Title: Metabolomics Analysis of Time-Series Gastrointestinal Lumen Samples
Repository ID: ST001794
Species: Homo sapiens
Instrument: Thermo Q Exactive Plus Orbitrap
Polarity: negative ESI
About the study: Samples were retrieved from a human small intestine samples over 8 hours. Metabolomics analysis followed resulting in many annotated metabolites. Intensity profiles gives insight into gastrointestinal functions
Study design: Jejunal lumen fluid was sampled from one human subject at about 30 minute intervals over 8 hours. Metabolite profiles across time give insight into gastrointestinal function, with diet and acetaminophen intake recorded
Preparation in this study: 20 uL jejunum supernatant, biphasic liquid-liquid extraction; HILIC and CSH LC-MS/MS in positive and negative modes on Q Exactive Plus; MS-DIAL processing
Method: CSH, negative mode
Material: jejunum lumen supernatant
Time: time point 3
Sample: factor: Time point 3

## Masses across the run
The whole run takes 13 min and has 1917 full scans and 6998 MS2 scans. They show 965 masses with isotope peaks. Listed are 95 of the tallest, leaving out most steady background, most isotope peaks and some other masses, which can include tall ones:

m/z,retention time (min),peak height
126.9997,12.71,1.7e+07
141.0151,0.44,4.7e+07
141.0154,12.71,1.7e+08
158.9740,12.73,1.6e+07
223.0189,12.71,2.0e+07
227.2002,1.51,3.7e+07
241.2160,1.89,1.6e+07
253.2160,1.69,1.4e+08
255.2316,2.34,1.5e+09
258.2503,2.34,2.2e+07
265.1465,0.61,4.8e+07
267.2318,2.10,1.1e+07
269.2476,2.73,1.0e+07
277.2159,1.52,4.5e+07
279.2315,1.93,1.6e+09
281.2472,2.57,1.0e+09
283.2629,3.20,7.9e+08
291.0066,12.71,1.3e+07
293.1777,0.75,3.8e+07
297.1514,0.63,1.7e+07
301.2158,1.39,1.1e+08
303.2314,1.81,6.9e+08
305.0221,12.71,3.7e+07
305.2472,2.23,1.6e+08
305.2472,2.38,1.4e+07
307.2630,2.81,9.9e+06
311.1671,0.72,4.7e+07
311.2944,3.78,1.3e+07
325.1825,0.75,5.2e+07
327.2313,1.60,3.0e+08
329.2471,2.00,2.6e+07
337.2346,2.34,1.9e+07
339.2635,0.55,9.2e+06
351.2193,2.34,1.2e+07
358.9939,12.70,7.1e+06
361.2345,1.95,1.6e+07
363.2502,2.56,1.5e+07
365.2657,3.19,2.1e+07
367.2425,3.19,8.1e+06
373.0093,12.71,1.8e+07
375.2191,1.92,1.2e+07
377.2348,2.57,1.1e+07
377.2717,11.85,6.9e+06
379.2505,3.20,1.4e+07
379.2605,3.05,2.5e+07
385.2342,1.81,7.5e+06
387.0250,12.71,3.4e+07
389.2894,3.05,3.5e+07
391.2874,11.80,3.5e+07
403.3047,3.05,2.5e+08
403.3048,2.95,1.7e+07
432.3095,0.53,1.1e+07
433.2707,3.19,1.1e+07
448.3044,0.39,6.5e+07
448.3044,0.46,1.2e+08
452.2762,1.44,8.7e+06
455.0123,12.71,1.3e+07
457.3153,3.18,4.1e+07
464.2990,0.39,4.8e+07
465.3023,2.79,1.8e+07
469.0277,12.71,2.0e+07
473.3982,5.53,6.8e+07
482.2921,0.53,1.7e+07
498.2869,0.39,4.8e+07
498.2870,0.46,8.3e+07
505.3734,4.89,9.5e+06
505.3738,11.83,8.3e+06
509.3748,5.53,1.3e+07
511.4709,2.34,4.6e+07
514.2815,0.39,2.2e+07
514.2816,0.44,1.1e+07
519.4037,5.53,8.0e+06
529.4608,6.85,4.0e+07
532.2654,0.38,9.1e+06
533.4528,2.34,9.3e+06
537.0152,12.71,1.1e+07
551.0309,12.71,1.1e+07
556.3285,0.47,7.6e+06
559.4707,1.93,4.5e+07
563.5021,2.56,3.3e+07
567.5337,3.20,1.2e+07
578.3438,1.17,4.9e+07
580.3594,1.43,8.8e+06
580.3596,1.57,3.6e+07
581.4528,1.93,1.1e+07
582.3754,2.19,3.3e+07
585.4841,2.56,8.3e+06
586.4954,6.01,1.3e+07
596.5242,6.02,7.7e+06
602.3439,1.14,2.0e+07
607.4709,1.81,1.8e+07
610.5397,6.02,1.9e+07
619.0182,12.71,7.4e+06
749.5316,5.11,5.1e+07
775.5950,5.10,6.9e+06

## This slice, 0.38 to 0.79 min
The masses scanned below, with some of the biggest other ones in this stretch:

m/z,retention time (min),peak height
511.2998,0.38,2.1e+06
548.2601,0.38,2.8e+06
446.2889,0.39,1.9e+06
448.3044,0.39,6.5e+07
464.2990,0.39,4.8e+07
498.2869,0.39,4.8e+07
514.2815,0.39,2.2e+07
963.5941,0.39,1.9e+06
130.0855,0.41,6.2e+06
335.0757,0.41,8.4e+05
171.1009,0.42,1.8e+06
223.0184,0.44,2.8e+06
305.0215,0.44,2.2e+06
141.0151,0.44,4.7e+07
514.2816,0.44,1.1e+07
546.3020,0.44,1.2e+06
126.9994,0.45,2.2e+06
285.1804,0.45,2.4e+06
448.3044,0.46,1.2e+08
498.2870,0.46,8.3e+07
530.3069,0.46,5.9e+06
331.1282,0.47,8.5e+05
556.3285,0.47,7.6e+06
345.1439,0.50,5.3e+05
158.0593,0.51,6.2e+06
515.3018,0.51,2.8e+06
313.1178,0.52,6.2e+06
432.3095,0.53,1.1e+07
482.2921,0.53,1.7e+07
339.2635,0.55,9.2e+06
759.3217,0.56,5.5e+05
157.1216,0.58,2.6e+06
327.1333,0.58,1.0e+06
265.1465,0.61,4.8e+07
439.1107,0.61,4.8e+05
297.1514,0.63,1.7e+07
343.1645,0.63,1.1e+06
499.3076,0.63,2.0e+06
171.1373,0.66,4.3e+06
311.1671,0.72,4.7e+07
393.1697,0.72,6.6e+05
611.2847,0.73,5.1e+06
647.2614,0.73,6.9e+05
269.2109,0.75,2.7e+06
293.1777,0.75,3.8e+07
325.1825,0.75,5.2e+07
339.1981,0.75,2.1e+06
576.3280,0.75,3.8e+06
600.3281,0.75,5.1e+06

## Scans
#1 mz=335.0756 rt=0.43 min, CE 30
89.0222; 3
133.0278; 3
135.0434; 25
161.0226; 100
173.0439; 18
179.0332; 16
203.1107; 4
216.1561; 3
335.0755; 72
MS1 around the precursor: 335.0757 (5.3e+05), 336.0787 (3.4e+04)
Best ion formula, uncertain: C16H15O8-. This ion alone may not settle the call.
Peak formulas, by exact mass: 161.0226 C9H5O3-; 173.0439 C7H9O5-; 179.0332 C9H7O4-; 335.0755 C16H15O8- precursor

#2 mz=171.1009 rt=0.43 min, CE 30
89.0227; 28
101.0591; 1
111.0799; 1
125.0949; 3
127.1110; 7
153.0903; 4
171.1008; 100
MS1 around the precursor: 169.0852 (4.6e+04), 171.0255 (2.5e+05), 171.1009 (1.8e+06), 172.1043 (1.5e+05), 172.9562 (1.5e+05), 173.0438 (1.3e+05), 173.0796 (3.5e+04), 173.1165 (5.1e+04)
Best ion formula, uncertain: C9H15O3-.

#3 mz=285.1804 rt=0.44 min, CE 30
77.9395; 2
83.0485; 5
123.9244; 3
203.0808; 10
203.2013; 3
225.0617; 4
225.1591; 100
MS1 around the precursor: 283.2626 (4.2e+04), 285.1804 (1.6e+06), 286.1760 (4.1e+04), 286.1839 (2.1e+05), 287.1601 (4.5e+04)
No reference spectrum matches. Tentative formulas, best first: C14H25N2O4- 0.41. Precursor loses C2H4O2 to 225.1591.

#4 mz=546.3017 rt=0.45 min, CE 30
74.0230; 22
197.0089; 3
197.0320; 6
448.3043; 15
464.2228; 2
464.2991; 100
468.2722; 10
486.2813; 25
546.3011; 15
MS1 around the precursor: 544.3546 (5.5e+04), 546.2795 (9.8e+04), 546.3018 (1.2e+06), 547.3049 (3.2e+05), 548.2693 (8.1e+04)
Ion formula C28H43F3NO6-; adduct and structure open. This ion alone may not settle the call.
Peak formulas, by exact mass: 464.2991 C26H42NO6-; 486.2813 C26H39F3NO4-; 546.3011 C28H43F3NO6- precursor

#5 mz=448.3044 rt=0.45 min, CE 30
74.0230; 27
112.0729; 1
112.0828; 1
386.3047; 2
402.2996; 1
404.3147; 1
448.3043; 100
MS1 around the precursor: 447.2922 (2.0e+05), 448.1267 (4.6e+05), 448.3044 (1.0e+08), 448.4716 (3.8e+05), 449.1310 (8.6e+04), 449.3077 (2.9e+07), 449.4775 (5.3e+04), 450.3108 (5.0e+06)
Ion formula C26H42NO5-; adduct and structure open. A better scan would help confirm this.

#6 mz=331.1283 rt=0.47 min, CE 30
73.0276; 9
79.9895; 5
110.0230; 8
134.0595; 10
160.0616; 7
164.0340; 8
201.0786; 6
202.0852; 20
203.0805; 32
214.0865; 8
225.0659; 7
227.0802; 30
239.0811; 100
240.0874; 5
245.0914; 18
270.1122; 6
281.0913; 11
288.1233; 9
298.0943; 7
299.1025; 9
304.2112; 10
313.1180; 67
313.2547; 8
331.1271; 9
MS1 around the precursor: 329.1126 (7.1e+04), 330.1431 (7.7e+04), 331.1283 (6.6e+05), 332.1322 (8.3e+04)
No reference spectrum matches. No formula scored well. Precursor loses H2O to 313.1180, C5H7NO3 to 202.0852.

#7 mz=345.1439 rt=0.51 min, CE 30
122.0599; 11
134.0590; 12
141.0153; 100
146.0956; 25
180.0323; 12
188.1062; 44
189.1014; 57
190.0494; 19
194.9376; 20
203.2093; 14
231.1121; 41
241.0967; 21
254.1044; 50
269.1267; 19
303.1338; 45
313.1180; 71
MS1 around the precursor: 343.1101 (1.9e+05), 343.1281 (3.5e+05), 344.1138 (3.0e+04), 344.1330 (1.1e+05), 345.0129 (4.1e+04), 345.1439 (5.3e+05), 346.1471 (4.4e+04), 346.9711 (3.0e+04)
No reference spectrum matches. No formula scored well. Precursor loses CH4O to 313.1180, C2H2O to 303.1338.

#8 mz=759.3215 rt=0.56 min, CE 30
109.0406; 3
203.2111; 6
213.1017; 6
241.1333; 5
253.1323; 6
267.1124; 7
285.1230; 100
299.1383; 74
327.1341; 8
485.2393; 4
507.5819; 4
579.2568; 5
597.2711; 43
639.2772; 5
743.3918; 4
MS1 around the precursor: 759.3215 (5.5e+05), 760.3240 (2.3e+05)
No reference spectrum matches. Tentative formulas, best first: C40H47N4O11- 0.10.

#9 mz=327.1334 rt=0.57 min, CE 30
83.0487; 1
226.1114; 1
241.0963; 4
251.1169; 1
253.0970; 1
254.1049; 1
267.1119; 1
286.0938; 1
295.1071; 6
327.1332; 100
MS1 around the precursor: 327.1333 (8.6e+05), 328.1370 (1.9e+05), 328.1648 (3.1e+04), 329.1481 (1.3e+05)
Best ion formula, uncertain: C18H19N2O4-.
Peak formulas, by exact mass: 241.0963 C14H13N2O2-; 251.1169 C16H15N2O-; 253.0970 C15H13N2O2-; 254.1049 C15H14N2O2-•; 267.1119 C16H15N2O2-; 286.0938 C15H14N2O4-•; 295.1071 C17H15N2O3-; 327.1332 C18H19N2O4- precursor

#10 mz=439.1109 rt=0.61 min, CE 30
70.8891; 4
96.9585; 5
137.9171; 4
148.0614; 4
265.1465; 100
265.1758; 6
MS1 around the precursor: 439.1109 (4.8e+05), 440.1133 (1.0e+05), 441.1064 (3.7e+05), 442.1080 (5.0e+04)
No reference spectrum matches. Tentative formulas, best first: C15H24N2O11P- 0.28.

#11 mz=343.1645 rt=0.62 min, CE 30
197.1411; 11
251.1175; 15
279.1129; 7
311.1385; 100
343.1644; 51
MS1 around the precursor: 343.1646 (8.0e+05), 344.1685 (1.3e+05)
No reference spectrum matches. Tentative formulas, best first: C19H23N2O4- 0.86. The first would be C19H24N2O4 as [M-H]-. Under C19H23N2O4-: fragment formulas: 311.1385 C18H19N2O3-, 279.1129 C17H15N2O2-, 251.1175 C16H15N2O-. Precursor loses CH4O to 311.1385.

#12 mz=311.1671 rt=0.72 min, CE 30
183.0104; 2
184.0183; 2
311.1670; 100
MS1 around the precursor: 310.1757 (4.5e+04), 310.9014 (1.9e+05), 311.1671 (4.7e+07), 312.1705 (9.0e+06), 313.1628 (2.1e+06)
C17H27O3S-; most likely C17H28O3S as [M-H]-. No structure assigned. Class: Benzene and substituted derivatives.
Peak formulas, by exact mass: 183.0104 C8H7O3S-; 184.0183 C8H8O3S-•; 311.1670 C17H27O3S- precursor
Chance of each structure for C17H28O3S [M-H]-: 4-undecan-2-ylbenzenesulfonic acid, CCCCCCCCCC(C)c1ccc(S(=O)(=O)O)cc1 (19%); something else (81%)

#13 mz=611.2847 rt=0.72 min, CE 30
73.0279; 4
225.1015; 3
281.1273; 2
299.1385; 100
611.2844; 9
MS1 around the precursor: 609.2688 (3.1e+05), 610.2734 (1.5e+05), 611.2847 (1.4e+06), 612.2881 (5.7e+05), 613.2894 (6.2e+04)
C35H39N4O6-; most likely C35H40N4O6 as [M-H]-. No structure assigned. Class: Tetrapyrroles and derivatives.
Peak formulas, by exact mass: 299.1385 C17H19N2O3-; 611.2844 C35H39N4O6- precursor
Chance of each structure for C35H40N4O6 [M-H]-: C=CC1=C(C)C(=Cc2[nH]c(Cc3[nH]c(C=C4NC(=O)C(C)=C4C=C)c(C)c3CCC(=O)OC)c(CCC(=O)OC)c2C)NC1=O (21%); C=CC1=C(C)C(=O)NC1=Cc1[nH]c(Cc2[nH]c(C=C3NC(=O)C(C)=C3C=C)c(C)c2CCC(=O)OC)c(CCC(=O)OC)c1C (12%); C=CC1=C(C)C(=Cc2[nH]c(Cc3[nH]c(C=C4NC(=O)C(C=C)=C4C)c(C)c3CCC(=O)OC)c(CCC(=O)OC)c2C)NC1=O (5%); something else (62%)

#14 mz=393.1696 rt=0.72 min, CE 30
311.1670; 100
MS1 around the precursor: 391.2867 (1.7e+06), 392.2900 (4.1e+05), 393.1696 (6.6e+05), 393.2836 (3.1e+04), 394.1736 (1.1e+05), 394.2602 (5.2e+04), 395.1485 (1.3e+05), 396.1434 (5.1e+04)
Appears at about the same time as scan 12, and the two masses fit one molecule, C17H28O3S, as [M-H]- there and [M-H+CH3COONa]- here. That would make the ion C19H30NaO5S-.
Peak formulas, by exact mass: 311.1670 C17H27O3S-

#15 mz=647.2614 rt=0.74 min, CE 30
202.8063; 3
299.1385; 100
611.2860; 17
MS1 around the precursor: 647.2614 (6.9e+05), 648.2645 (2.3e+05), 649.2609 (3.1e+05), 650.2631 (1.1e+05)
Elutes with scan 13, and together they fit one molecule, C35H40N4O6, as [M-H]- there and [M+Cl]- here. So this ion is probably C35H40ClN4O6-.
Peak formulas, by exact mass: 299.1385 C17H19N2O3-; 611.2860 C35H39N4O6-

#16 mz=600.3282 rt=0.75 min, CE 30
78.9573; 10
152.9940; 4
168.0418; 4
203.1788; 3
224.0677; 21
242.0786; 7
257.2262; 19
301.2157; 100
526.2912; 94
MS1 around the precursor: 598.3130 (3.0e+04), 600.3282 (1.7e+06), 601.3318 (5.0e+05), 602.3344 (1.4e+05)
Ion formula C30H51NO9P-; adduct and structure open. Class: Glycerophospholipids.
Peak formulas, by exact mass: 168.0418 C4H11NO4P-; 224.0677 C7H15NO5P-; 242.0786 C7H17NO6P-; 257.2262 C19H29-; 301.2157 C20H29O2-; 526.2912 C27H45NO7P-

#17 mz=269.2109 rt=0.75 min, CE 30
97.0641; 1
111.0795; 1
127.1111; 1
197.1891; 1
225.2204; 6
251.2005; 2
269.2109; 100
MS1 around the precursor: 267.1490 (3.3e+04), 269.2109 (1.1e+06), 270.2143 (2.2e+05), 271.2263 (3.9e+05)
C16H29O3-; most likely C16H30O3 as [M-H]-. No structure assigned. Class: Fatty Acyls.
Peak formulas, by exact mass: 197.1891 C13H25O-; 225.2204 C15H29O-; 251.2005 C16H27O2-; 269.2109 C16H29O3- precursor
Chance of each structure for C16H30O3 [M-H]-: 7-Keto palmitic acid, CCCCCCCCCC(=O)CCCCCC(=O)O (29%); 16-oxohexadecanoic acid, O=CCCCCCCCCCCCCCCC(=O)O (7%); 9-Oxohexadecanoic acid, CCCCCCCC(=O)CCCCCCCC(=O)O (5%); 4-keto palmitic acid, CCCCCCCCCCCCC(=O)CCC(=O)O (4%); something else (55%)

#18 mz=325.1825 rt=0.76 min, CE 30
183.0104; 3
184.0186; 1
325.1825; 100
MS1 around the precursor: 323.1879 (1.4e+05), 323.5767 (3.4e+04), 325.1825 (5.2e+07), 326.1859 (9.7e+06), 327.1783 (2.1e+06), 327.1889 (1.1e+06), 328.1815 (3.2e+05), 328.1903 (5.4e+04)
C18H29O3S-; most likely C18H30O3S as [M-H]-. No structure assigned. Class: Benzene and substituted derivatives.
Peak formulas, by exact mass: 183.0104 C8H7O3S-; 184.0186 C8H8O3S-•; 325.1825 C18H29O3S- precursor
Chance of each structure for C18H30O3S [M-H]-: 4-dodecan-2-ylbenzenesulfonic acid, CCCCCCCCCCC(C)c1ccc(S(=O)(=O)O)cc1 (18%); 4-dodecan-3-ylbenzenesulfonic acid, CCCCCCCCCC(CC)c1ccc(S(=O)(=O)O)cc1 (12%); 4-dodecan-4-ylbenzenesulfonic acid, CCCCCCCCC(CCC)c1ccc(S(=O)(=O)O)cc1 (5%); 4-dodecan-5-ylbenzenesulfonic acid, CCCCCCCC(CCCC)c1ccc(S(=O)(=O)O)cc1 (3%); something else (62%)

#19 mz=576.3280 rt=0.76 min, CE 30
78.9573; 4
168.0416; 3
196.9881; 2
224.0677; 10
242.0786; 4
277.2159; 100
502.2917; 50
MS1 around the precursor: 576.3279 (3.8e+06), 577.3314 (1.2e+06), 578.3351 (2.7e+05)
C28H51NO9P-; most likely C26H48NO7P as [M+CH3COO]-. No structure assigned. Class: Glycerophospholipids.
Peak formulas, by exact mass: 224.0677 C7H15NO5P-; 277.2159 C18H29O2-; 502.2917 C25H45NO7P-

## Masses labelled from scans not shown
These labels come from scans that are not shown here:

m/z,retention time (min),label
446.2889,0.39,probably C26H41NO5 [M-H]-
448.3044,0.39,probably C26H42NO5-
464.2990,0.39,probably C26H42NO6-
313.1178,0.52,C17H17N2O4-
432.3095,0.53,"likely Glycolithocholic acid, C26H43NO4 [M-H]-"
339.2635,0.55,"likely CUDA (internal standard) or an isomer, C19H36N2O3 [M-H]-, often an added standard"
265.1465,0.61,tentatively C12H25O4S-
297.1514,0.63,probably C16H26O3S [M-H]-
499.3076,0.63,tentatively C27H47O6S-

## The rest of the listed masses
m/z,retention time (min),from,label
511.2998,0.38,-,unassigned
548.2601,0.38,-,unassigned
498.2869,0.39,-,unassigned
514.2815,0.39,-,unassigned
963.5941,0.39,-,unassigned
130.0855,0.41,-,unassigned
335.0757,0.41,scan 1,tentatively C16H15O8-
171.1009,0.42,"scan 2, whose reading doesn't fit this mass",unassigned
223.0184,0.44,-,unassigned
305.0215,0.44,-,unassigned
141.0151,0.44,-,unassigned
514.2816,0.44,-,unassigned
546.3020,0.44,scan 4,probably C28H43F3NO6-
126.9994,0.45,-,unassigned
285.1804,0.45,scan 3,unassigned
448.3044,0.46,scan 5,probably C26H42NO5-
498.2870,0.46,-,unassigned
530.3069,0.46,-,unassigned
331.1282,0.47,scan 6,unassigned
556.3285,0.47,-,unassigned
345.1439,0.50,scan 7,unassigned
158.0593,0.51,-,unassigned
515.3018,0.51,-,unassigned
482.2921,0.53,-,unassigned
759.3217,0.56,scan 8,unassigned
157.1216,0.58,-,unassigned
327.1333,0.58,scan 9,tentatively C18H19N2O4-
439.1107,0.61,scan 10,unassigned
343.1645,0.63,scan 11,unassigned
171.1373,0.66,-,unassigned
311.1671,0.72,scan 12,probably C17H28O3S [M-H]-
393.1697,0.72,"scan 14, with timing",probably [M-H+CH3COONa]- of the molecule that gives 311.1671 (C17H28O3S)
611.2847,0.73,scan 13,probably C35H40N4O6 [M-H]-
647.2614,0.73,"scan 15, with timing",probably [M+Cl]- of the molecule that gives 611.2847 (C35H40N4O6)
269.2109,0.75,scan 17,probably C16H30O3 [M-H]-
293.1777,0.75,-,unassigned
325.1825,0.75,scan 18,probably C18H30O3S [M-H]-
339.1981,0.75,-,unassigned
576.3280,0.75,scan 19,probably C26H48NO7P [M+CH3COO]-
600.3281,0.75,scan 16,C30H51NO9P-

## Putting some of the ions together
- At 0.72 min, 2 masses probably come from one molecule, C17H28O3S: 311.1671 [M-H]- and 393.1697 [M-H+CH3COONa]-.
- At 0.73 min, 2 masses probably come from one molecule, C35H40N4O6: 611.2847 [M-H]- and 647.2614 [M+Cl]-.